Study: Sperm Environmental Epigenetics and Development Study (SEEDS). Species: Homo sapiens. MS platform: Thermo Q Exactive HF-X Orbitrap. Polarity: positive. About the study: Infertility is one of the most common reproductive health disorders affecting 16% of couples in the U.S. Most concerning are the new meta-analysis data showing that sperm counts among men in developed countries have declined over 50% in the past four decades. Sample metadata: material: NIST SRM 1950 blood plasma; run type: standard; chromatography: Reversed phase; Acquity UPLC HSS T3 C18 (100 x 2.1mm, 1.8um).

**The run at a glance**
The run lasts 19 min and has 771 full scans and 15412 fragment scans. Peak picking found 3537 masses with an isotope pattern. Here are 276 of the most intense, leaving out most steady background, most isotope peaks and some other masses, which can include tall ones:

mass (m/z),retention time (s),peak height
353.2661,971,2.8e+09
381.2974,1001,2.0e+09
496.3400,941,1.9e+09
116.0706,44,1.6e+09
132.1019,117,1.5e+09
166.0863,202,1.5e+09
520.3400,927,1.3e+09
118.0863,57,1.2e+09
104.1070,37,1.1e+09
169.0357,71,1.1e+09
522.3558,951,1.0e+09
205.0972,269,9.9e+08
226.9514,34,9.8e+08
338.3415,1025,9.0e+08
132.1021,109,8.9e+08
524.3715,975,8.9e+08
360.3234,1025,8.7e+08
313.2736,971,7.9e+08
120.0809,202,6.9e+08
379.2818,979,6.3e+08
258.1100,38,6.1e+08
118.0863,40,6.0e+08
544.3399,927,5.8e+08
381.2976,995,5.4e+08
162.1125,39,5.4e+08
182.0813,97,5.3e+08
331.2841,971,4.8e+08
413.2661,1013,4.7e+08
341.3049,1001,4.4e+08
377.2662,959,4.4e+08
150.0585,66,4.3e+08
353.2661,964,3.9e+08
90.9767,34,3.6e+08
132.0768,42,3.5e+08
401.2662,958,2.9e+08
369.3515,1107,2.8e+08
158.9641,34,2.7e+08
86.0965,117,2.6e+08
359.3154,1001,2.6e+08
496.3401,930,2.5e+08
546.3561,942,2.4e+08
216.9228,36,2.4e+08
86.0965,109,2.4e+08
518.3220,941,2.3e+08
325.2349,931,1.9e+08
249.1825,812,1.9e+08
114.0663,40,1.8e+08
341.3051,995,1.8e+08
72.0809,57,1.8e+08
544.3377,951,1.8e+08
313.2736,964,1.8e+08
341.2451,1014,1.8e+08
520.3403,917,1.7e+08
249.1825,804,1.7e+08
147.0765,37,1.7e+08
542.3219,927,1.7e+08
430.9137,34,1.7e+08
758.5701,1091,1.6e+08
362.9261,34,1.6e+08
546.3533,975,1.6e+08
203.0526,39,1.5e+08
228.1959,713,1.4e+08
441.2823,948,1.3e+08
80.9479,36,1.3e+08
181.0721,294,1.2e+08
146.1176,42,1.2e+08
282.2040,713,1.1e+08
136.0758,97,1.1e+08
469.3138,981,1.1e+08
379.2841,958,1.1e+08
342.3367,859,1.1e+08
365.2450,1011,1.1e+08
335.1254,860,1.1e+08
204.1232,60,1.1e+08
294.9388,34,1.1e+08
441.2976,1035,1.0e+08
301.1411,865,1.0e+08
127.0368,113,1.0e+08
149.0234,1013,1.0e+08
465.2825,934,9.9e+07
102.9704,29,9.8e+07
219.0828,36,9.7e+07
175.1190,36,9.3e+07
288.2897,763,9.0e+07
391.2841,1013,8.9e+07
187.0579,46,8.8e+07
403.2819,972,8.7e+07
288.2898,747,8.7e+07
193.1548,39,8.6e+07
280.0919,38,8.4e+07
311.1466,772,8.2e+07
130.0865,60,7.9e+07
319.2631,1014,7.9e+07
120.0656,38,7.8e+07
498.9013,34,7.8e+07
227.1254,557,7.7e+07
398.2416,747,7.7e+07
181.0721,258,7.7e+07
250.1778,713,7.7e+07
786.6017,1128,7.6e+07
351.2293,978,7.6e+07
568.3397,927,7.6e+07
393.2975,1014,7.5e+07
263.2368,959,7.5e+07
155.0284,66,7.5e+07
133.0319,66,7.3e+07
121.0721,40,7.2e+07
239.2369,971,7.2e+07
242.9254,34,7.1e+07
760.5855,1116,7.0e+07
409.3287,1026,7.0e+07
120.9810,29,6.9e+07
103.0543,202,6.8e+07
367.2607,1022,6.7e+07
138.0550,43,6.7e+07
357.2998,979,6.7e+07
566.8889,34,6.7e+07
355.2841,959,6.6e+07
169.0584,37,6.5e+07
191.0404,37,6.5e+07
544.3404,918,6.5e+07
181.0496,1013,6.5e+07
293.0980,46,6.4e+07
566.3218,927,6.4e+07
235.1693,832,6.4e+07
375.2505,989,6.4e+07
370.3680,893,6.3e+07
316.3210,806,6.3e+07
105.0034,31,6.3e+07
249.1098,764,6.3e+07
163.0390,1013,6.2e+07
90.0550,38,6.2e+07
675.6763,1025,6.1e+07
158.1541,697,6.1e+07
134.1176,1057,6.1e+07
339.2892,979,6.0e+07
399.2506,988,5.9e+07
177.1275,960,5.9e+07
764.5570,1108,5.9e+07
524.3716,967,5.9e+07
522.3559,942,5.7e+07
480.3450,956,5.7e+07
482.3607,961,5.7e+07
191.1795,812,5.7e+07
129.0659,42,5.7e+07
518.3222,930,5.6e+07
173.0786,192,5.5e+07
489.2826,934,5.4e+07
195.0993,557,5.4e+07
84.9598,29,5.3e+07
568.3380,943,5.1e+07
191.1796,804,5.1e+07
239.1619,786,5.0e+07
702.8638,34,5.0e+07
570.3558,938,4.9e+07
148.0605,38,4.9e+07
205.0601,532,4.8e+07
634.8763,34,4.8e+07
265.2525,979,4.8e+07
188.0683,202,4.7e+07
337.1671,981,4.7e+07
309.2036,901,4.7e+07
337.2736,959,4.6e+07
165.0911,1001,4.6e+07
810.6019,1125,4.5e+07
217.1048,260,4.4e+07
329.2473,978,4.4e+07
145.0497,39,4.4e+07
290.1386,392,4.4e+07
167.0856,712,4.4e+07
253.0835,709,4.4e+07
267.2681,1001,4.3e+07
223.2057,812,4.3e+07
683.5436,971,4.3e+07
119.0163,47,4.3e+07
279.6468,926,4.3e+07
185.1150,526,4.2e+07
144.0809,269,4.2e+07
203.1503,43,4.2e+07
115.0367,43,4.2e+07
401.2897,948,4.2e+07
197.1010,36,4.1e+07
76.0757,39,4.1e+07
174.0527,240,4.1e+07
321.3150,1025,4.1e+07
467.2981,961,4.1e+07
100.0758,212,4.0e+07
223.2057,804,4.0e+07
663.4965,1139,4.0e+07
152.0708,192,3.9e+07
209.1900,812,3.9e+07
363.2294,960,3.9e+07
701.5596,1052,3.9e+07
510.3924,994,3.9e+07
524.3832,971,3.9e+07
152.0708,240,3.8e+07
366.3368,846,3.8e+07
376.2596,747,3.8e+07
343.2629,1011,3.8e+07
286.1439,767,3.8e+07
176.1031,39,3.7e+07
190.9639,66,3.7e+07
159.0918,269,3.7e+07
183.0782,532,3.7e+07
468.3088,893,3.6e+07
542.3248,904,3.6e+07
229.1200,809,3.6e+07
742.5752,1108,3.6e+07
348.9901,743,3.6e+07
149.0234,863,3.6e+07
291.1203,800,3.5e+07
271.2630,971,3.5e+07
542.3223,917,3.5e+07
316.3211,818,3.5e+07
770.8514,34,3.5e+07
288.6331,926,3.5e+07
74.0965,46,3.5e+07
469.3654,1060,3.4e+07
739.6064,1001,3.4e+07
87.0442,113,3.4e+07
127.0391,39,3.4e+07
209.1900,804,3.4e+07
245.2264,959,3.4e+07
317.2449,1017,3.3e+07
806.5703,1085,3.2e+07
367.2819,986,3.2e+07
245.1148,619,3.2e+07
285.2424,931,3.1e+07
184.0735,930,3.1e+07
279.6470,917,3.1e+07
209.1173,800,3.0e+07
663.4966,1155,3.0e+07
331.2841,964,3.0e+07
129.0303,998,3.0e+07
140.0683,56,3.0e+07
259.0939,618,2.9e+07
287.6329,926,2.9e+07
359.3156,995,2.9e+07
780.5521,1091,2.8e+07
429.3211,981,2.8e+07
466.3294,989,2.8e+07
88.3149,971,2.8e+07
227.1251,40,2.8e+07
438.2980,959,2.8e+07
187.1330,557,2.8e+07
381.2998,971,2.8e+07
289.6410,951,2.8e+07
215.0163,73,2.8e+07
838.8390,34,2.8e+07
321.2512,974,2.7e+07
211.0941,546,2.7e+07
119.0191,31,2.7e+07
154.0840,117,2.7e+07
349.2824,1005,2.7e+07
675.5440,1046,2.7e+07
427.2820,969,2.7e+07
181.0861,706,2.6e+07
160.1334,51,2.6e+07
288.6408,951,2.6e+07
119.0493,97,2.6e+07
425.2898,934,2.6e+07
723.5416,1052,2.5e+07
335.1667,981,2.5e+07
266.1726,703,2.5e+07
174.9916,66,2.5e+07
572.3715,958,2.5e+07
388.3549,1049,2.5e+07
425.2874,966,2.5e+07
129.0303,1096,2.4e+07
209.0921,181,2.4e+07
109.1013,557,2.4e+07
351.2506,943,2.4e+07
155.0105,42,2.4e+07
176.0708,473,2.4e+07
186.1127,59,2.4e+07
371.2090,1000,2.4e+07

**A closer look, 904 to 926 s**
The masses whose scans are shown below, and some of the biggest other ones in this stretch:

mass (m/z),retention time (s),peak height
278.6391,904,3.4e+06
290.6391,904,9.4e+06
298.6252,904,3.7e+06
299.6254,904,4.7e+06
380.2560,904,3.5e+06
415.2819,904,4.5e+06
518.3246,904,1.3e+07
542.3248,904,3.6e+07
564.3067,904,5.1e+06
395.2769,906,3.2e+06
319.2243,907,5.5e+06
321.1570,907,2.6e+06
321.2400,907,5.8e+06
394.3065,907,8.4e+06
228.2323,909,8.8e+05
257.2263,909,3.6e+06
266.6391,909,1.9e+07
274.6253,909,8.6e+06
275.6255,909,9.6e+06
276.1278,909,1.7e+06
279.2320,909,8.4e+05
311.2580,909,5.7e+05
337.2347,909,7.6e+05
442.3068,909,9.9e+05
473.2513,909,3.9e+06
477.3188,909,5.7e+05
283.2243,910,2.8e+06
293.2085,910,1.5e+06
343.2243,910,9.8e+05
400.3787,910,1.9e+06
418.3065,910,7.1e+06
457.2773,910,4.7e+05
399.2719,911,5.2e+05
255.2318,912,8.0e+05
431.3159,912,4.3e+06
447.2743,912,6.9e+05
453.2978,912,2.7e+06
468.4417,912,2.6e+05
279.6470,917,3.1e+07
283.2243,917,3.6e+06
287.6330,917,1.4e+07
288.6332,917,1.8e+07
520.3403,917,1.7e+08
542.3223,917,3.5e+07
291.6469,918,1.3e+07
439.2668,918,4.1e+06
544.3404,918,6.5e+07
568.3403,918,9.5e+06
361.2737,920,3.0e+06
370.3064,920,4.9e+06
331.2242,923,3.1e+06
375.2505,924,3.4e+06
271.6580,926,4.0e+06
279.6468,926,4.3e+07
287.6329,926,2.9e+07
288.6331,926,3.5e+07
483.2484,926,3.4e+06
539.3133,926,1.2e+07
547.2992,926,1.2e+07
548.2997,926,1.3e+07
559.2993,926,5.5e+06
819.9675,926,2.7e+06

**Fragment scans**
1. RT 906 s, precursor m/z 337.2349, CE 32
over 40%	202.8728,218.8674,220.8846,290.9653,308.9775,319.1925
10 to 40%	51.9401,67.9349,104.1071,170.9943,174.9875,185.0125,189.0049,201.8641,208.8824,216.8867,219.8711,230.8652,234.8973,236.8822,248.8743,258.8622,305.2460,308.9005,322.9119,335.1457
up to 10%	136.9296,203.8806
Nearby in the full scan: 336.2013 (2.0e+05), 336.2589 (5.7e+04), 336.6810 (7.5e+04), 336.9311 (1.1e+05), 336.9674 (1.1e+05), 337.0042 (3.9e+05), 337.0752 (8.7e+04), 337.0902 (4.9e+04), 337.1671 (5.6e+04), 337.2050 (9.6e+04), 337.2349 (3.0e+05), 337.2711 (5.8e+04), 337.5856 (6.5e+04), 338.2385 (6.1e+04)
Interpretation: Small ions: 104.1071 C5H14NO+. Possible markers: 104.1071 (choline). No formula scored well. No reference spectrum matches. The spectrum may be mixed.

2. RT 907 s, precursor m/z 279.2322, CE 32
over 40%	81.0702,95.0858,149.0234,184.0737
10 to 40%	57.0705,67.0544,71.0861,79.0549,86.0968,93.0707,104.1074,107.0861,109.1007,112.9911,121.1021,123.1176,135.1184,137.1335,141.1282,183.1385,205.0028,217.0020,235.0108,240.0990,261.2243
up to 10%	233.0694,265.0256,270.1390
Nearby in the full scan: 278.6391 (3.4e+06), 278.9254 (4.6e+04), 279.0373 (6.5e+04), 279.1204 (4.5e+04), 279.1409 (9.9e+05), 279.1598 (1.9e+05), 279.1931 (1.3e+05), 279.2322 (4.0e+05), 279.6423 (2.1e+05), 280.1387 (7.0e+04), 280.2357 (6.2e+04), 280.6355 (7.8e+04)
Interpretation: Small ions: 107.0861 C8H11+, 95.0858 C7H11+, 86.0968 C5H12N+, 81.0702 C6H9+, 79.0549 C6H7+, 71.0861 C5H11+, 67.0544 C5H7+. No formula scored well. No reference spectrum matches. The spectrum may be mixed.

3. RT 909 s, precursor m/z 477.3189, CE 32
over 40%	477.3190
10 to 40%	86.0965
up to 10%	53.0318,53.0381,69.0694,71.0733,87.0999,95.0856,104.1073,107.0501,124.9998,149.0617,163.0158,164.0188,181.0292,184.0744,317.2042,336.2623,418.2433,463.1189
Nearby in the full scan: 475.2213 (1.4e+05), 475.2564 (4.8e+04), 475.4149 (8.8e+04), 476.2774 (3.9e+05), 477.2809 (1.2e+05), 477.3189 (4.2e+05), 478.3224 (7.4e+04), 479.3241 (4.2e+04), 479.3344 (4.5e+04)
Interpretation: Small ions: 104.1073 C5H14NO+, 95.0856 C7H11+, 86.0965 C5H12N+, 69.0694 C5H9+, 53.0381 C4H5+. No formula scored well. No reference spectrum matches.

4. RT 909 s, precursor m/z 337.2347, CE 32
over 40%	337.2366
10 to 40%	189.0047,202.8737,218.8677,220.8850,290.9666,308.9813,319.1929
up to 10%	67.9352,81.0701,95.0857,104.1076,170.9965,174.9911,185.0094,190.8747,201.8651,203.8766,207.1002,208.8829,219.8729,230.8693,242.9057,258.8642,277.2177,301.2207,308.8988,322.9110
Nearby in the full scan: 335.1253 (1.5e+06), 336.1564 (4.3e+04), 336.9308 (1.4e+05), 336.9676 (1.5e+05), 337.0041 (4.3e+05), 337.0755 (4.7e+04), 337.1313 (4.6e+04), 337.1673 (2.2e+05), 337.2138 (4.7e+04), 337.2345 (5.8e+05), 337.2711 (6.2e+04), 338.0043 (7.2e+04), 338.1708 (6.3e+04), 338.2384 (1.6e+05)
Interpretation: Ion formula probably C18H34NaO4+. The call may need more than this one scan. Some main peaks are unassigned, so the spectrum may be mixed. The spectrum may be mixed.

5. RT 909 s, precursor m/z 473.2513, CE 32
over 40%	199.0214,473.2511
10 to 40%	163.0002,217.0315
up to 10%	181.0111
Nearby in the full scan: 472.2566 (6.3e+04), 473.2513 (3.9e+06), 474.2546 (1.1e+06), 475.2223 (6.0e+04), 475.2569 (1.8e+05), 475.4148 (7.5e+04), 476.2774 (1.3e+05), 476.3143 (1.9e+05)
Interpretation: Tentatively CC12C=CCC1C1CCC3CC(OC4OC(C(=O)O)C(O)C(O)C4O)CCC3(C)C1CC2 or a related isomer (C25H38O7, [M+Na]+). Estimated probability 0.50.
Assigned peaks: 473.2511 C25H38NaO7+ (precursor); 217.0315 C6H10NaO7+; 199.0214 C6H8NaO6+; 181.0111 C6H6NaO5+; 163.0002 C6H4NaO4+

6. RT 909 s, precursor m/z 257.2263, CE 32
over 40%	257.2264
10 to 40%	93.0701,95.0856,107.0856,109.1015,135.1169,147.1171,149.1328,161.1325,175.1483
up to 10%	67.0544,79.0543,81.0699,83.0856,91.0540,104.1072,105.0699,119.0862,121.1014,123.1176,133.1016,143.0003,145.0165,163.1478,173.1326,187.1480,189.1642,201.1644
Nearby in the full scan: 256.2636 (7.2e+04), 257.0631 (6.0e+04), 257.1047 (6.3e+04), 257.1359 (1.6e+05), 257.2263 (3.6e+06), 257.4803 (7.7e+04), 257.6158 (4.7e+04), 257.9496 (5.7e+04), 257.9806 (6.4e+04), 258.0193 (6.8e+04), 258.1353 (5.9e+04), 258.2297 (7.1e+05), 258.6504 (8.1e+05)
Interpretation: Composition C19H29+; not identified further. Estimated probability 1.00. Class: Steroids and steroid derivatives.
Structure candidates, most likely first: Androstane-3,17-diol, CC12CCC3C(CCC4CC(O)CCC43C)C1CCC2O as [M+H-2H2O]+: 0.08; CC12CCCC1C1CC=C3CC(O)CCC3(C)C1CC2 as [M+H-H2O]+: 0.08; CC12CCCC=C1CCC1C2CCC2(C)C(O)CCC12 as [M+H-H2O]+: 0.08; none of these: 0.76
Assigned peaks: 257.2264 C19H29+ (precursor); 201.1644 C15H21+; 189.1642 C14H21+; 187.1480 C14H19+; 175.1483 C13H19+; 173.1326 C13H17+; 163.1478 C12H19+; 161.1325 C12H17+; 149.1328 C11H17+; 147.1171 C11H15+; 135.1169 C10H15+; 133.1016 C10H13+; 123.1176 C9H15+; 121.1014 C9H13+; 119.0862 C9H11+; 109.1015 C8H13+; 107.0856 C8H11+; 105.0699 C8H9+; 95.0856 C7H11+; 93.0701 C7H9+; 91.0540 C7H7+; 83.0856 C6H11+; 81.0699 C6H9+; 79.0543 C6H7+; 67.0544 C5H7+

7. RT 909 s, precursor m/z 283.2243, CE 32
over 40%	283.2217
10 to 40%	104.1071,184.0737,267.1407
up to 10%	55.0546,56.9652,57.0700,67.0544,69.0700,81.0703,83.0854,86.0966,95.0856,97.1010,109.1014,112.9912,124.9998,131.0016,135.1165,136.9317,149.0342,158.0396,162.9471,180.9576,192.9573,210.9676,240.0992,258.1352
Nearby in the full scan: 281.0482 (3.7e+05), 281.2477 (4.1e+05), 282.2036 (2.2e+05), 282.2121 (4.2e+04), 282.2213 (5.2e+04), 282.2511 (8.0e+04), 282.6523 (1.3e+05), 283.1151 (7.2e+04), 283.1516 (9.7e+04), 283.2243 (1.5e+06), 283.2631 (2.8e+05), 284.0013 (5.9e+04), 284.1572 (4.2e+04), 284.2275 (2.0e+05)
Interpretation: Small ions: 104.1071 C5H14NO+, 83.0854 C6H11+, 81.0703 C6H9+, 69.0700 C5H9+, 67.0544 C5H7+, 57.0700 C4H9+, 55.0546 C4H7+. Possible markers: 104.1071 (choline). No formula scored well. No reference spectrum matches.

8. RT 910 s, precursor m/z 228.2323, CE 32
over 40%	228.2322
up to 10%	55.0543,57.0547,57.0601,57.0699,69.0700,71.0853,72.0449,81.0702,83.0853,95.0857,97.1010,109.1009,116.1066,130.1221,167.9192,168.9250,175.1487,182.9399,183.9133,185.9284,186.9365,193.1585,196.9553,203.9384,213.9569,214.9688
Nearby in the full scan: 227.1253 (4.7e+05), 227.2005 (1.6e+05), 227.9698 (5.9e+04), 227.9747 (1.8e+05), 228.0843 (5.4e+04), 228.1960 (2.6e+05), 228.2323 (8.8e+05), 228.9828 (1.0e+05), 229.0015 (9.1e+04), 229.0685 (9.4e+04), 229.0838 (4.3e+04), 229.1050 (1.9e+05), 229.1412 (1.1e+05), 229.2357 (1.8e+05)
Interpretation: Composition C14H30NO+; not identified further. A better scan would help confirm this.

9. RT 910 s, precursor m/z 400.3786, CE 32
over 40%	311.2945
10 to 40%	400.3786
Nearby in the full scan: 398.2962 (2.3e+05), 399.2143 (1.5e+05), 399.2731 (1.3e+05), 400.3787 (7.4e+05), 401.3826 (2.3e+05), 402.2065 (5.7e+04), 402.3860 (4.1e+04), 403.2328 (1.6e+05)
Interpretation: C24H50NO3+; most likely C24H50NO3 as [M]+. No structure assigned. Estimated probability 0.83.
Structure candidates for C24H50NO3 [M]+, most likely first: 2-hydroxyethyl-dimethyl-(2-octadecanoyloxyethyl)azanium, CCCCCCCCCCCCCCCCCC(=O)OCC[N+](C)(C)CCO: 0.49; none of these: 0.51
Assigned peaks: 400.3786 C24H50NO3+ (precursor); 311.2945 C20H39O2+

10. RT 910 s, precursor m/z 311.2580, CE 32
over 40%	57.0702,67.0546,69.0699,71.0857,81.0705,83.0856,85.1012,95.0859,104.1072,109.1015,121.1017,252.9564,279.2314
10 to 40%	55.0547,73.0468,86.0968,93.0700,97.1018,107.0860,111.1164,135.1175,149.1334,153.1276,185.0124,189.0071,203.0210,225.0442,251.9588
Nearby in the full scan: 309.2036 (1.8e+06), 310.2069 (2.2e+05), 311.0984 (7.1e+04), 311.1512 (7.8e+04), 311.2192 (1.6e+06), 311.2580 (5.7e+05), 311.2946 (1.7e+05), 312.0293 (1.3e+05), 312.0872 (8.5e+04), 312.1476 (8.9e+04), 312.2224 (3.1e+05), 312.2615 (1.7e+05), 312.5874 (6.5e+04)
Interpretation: Losses from the precursor: CH4O to 279.2314. Small ions: 153.1276 C10H17O+, 135.1175 C10H15+, 121.1017 C9H13+, 111.1164 C8H15+, 109.1015 C8H13+, 107.0860 C8H11+, 104.1072 C5H14NO+, 97.1018 C7H13+, 95.0859 C7H11+, 93.0700 C7H9+, 86.0968 C5H12N+, 85.1012 C6H13+, 83.0856 C6H11+, 81.0705 C6H9+, 71.0857 C5H11+, 69.0699 C5H9+, 67.0546 C5H7+, 57.0702 C4H9+, 55.0547 C4H7+. Possible markers: 104.1072 (choline), 86.0968 (leucine or isoleucine immonium). No formula scored well. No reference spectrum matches. The spectrum may be mixed.

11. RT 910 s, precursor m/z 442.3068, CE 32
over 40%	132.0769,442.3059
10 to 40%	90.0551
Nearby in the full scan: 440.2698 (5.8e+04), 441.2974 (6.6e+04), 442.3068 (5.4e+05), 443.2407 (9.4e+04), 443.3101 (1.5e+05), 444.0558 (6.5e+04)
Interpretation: Ion formula probably C26H40N3O3+. Estimated probability 0.66.
Assigned peaks: 442.3059 C26H40N3O3+ (precursor); 132.0769 C4H10N3O2+; 90.0551 C3H8NO2+

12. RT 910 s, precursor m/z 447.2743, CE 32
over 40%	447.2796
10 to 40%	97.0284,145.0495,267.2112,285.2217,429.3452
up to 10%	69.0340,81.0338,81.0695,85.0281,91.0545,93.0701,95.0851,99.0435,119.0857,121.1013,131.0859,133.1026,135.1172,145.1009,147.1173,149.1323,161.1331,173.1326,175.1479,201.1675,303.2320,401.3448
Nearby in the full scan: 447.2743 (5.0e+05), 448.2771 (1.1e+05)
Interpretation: Losses from the precursor: C6H10O5 to 285.2217, C6H12O6 to 267.2112. Small ions: 173.1326 C13H17+, 161.1331 C12H17+, 149.1323 C11H17+, 147.1173 C11H15+, 145.1009 C11H13+, 145.0495 C6H9O4+, 135.1172 C10H15+, 131.0859 C10H11+, 121.1013 C9H13+, 119.0857 C9H11+, 97.0284 C5H5O2+, 95.0851 C7H11+, 93.0701 C7H9+, 91.0545 C7H7+, 85.0281 C4H5O2+, 81.0695 C6H9+, 81.0338 C5H5O+, 69.0340 C4H5O+. Possible markers: 91.0545 (benzyl or tropylium). No formula scored well. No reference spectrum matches.

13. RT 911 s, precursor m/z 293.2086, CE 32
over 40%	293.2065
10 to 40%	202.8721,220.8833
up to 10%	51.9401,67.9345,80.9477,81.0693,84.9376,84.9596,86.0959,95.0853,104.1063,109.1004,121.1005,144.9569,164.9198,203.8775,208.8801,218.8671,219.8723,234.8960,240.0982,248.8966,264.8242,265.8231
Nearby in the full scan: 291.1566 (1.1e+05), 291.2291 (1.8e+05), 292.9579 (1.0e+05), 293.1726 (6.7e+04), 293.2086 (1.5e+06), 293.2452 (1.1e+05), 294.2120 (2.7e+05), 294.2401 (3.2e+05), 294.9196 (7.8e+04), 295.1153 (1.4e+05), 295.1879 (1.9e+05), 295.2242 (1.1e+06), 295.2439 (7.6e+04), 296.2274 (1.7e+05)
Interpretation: Reads as inorganic or metal-containing ion. A better scan would help confirm this. Estimated probability 0.78.

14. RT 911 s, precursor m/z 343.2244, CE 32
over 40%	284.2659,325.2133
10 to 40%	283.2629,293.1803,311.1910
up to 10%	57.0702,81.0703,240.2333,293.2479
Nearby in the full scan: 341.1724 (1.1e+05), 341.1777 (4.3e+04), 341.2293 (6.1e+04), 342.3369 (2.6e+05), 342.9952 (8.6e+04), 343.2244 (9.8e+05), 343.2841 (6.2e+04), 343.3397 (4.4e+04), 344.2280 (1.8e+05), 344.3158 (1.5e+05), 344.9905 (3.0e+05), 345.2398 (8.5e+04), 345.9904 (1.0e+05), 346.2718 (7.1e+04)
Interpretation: Ion formula probably C20H32NaO3+. A better scan would help confirm this. Estimated probability 0.84.
Assigned peaks: 325.2133 C20H30NaO2+; 81.0703 C6H9+; 57.0702 C4H9+

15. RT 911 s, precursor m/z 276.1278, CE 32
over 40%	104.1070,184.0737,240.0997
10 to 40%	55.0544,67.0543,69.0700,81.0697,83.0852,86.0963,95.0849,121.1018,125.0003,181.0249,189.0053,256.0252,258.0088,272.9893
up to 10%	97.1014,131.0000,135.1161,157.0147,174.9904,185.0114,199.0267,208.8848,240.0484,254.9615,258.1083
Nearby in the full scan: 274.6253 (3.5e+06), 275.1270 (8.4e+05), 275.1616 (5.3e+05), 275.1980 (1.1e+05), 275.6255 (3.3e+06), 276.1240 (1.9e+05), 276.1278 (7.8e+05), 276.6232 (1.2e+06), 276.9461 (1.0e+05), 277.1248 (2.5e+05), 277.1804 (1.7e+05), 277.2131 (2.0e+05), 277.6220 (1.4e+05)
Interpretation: Small ions: 121.1018 C9H13+, 104.1070 C5H14NO+, 97.1014 C7H13+, 86.0963 C5H12N+, 83.0852 C6H11+, 81.0697 C6H9+, 69.0700 C5H9+, 67.0543 C5H7+, 55.0544 C4H7+. Possible markers: 104.1070 (choline). No formula scored well. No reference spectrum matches. The spectrum may be mixed.

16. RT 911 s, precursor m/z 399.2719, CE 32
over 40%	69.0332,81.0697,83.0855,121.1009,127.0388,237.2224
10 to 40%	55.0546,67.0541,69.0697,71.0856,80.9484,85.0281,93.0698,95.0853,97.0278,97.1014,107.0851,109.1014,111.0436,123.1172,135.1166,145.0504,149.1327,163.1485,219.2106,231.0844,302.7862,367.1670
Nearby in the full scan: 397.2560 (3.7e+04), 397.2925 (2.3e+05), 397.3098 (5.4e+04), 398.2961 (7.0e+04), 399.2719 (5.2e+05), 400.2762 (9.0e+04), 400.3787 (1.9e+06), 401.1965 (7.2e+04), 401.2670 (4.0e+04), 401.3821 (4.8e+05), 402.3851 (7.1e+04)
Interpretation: Small ions: 163.1485 C12H19+, 149.1327 C11H17+, 135.1166 C10H15+, 127.0388 C6H7O3+, 123.1172 C9H15+, 121.1009 C9H13+, 109.1014 C8H13+, 107.0851 C8H11+, 97.1014 C7H13+, 95.0853 C7H11+, 93.0698 C7H9+, 85.0281 C4H5O2+, 83.0855 C6H11+, 81.0697 C6H9+, 71.0856 C5H11+, 69.0697 C5H9+, 69.0332 C4H5O+, 67.0541 C5H7+, 55.0546 C4H7+. Candidate ion formulas, none certain: C20H40NaO6+, score 0.16. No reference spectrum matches.

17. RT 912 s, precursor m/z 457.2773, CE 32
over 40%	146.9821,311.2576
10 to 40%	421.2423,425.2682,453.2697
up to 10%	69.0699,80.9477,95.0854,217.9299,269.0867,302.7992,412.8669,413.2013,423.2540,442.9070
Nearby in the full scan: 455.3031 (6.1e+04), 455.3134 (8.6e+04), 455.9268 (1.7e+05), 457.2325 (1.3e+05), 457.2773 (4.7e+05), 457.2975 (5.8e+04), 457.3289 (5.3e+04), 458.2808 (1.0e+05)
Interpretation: Small ions: 95.0854 C7H11+, 69.0699 C5H9+. No formula scored well. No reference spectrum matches.

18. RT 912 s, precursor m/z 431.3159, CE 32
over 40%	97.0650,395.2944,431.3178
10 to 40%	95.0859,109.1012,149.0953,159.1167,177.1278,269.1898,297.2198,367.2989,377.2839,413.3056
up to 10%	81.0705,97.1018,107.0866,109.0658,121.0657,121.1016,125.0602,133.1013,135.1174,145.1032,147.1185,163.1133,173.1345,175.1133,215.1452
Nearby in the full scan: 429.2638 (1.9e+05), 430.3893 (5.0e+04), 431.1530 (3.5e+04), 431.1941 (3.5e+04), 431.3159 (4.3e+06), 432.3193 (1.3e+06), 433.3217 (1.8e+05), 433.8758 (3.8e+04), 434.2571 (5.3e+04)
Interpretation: Likely CC(CCCC(C)C1CCC2C3C(O)CC4=CC(=O)CCC4(C)C3CCC12C)C(=O)O (C27H42O4, [M+H]+). Estimated probability 0.85.
Structure candidates for C27H42O4 [M+H]+, most likely first: CC(CCCC(C)C1CCC2C3C(O)CC4=CC(=O)CCC4(C)C3CCC12C)C(=O)O: 0.85; CC(CCCC(C)C1C(O)CC2C3CC=C4CC(=O)CCC4(C)C3CCC21C)C(=O)O: 0.03; none of these: 0.12
Assigned peaks: 431.3178 C27H43O4+ (precursor); 413.3056 C27H41O3+; 395.2944 C27H39O2+; 377.2839 C27H37O+; 367.2989 C26H39O+; 269.1898 C19H25O+; 177.1278 C12H17O+; 159.1167 C12H15+; 149.0953 C10H13O+; 135.1174 C10H15+; 133.1013 C10H13+; 125.0602 C7H9O2+; 121.1016 C9H13+; 121.0657 C8H9O+; 109.1012 C8H13+; 109.0658 C7H9O+; 107.0866 C8H11+; 97.1018 C7H13+; 97.0650 C6H9O+; 95.0859 C7H11+; 81.0705 C6H9+

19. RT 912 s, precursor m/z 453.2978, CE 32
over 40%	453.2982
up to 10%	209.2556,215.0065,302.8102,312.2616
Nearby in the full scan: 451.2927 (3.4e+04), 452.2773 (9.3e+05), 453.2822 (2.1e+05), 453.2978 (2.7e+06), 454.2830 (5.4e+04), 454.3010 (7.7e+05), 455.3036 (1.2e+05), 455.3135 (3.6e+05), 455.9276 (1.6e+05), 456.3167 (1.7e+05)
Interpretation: Elutes with scan 18, and the two masses fit one molecule, C27H42O4, as [M+H]+ there and [M+Na]+ here. So this ion is probably C27H42NaO4+.

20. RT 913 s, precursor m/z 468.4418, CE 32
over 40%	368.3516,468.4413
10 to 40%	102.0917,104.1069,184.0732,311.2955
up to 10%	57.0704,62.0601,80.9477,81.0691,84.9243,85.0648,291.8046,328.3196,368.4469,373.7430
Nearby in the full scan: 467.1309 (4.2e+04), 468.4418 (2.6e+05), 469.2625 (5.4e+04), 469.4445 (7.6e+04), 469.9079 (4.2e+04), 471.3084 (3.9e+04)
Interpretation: Tentatively CCCCCCCCCCCCCCCCCC(=O)OCCN1C(C)(C)CC(O)CC1(C)C or a related isomer (C29H57NO3, [M+H]+). Estimated probability 0.70. Class: Fatty Acyls.
Assigned peaks: 468.4413 C29H58NO3+ (precursor); 368.3516 C23H46NO2+; 311.2955 C20H39O2+; 104.1069 C5H14NO+; 102.0917 C5H12NO+; 85.0648 C5H9O+; 81.0691 C6H9+; 62.0601 C2H8NO+; 57.0704 C4H9+

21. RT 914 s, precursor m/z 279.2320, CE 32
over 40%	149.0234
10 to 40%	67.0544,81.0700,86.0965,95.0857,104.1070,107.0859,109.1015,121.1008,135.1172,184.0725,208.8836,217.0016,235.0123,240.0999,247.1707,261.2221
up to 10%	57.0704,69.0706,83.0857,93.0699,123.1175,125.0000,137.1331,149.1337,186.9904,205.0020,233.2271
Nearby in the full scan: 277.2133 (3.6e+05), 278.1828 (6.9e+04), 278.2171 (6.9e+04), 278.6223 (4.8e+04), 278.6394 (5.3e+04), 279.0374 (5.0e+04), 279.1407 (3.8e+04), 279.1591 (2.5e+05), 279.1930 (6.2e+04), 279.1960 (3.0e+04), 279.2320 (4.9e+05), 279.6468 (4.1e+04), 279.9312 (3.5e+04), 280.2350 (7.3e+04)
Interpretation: Small ions: 137.1331 C10H17+, 135.1172 C10H15+, 123.1175 C9H15+, 121.1008 C9H13+, 109.1015 C8H13+, 107.0859 C8H11+, 95.0857 C7H11+, 93.0699 C7H9+, 86.0965 C5H12N+, 83.0857 C6H11+, 81.0700 C6H9+, 67.0544 C5H7+, 57.0704 C4H9+. No formula scored well. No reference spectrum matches. The spectrum may be mixed.

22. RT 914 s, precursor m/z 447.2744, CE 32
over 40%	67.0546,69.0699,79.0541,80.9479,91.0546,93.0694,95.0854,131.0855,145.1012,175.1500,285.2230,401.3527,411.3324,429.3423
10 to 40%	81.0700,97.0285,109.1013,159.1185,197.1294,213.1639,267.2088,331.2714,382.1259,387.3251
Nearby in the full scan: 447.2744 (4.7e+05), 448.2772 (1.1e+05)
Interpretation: Ion formula probably C26H39O6+.

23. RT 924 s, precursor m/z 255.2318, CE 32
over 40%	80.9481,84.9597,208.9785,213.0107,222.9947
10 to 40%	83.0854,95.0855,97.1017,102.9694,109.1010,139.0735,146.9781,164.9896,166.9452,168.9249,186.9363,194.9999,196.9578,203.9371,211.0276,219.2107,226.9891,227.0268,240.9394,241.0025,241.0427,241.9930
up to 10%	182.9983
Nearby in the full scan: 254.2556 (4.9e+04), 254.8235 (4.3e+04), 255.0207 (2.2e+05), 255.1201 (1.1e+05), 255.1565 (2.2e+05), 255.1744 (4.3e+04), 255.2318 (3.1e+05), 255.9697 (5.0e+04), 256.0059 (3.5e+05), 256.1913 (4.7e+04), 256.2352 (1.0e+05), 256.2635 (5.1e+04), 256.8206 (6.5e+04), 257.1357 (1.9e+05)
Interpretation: Ion formula probably C16H31O2+. The call may need more than this one scan. Some main peaks are unassigned, so the spectrum may be mixed. The spectrum may be mixed.

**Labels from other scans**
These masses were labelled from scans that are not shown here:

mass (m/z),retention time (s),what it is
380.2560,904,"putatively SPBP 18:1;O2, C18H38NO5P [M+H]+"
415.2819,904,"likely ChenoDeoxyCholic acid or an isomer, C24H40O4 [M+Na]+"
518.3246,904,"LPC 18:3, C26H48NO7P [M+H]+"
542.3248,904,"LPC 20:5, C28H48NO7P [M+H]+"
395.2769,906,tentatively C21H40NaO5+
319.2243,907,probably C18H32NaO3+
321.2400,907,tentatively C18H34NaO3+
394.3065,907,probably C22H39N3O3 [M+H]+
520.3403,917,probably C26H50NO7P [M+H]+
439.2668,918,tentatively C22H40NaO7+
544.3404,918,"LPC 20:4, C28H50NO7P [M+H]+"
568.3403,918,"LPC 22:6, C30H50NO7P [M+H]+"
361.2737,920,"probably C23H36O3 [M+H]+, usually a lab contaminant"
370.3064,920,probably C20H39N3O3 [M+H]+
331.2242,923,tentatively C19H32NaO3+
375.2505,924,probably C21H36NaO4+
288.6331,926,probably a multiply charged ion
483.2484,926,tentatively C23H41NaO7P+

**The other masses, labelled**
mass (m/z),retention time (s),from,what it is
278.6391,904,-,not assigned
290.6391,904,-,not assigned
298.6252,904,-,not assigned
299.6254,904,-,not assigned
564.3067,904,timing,probably [M+Na]+ of the molecule that gives 542.3248 (LPC 20:5)
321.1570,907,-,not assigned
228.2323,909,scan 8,probably C14H30NO+
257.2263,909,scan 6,C19H29+
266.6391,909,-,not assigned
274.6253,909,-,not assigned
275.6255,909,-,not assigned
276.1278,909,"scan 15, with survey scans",probably an isotope peak of 275.6255
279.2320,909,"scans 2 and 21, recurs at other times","not assigned (perhaps background, or a peak's tail)"
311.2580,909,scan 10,not assigned
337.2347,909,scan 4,tentatively C18H34NaO4+ (the spectrum may be mixed)
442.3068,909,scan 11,tentatively C26H40N3O3+
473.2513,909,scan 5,"tentatively CC12C=CCC1C1CCC3CC(OC4OC(C(=O)O)C(O)C(O)C4O)CCC3(C)C1CC2 or an isomer, C25H38O7 [M+Na]+"
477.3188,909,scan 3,not assigned
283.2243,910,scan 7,not assigned
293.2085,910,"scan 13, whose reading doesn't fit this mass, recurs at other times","not assigned (perhaps background, or a peak's tail)"
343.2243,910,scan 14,tentatively C20H32NaO3+
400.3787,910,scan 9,probably C24H50NO3 [M]+
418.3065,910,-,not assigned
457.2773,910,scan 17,not assigned
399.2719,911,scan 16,not assigned
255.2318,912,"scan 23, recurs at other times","tentatively C16H31O2+ (the spectrum may be mixed) (perhaps background, or a peak's tail)"
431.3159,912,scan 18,"likely CC(CCCC(C)C1CCC2C3C(O)CC4=CC(=O)CCC4(C)C3CCC12C)C(=O)O, C27H42O4 [M+H]+"
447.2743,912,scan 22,tentatively C26H39O6+
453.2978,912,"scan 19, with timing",probably [M+Na]+ of the molecule that gives 431.3159 (C27H42O4)
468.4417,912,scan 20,"tentatively CCCCCCCCCCCCCCCCCC(=O)OCCN1C(C)(C)CC(O)CC1(C)C or an isomer, C29H57NO3 [M+H]+, usually a lab contaminant"
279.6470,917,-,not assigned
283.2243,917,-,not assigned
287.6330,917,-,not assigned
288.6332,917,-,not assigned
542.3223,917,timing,probably [M+Na]+ of the molecule that gives 520.3403 (C26H50NO7P)
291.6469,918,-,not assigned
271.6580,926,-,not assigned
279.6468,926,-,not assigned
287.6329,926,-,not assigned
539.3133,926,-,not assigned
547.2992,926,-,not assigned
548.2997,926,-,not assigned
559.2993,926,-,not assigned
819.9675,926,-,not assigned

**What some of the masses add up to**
- At 904 s, 2 masses probably come from one molecule, LPC 20:5 (C28H48NO7P): 542.3248 [M+H]+ and 564.3067 [M+Na]+.
- At 912 s, 2 masses probably come from one molecule, likely CC(CCCC(C)C1CCC2C3C(O)CC4=CC(=O)CCC4(C)C3CCC12C)C(=O)O (C27H42O4): 431.3159 [M+H]+ and 453.2978 [M+Na]+.
- At 917 s, 2 masses probably come from one molecule, C26H50NO7P: 520.3403 [M+H]+ and 542.3223 [M+Na]+.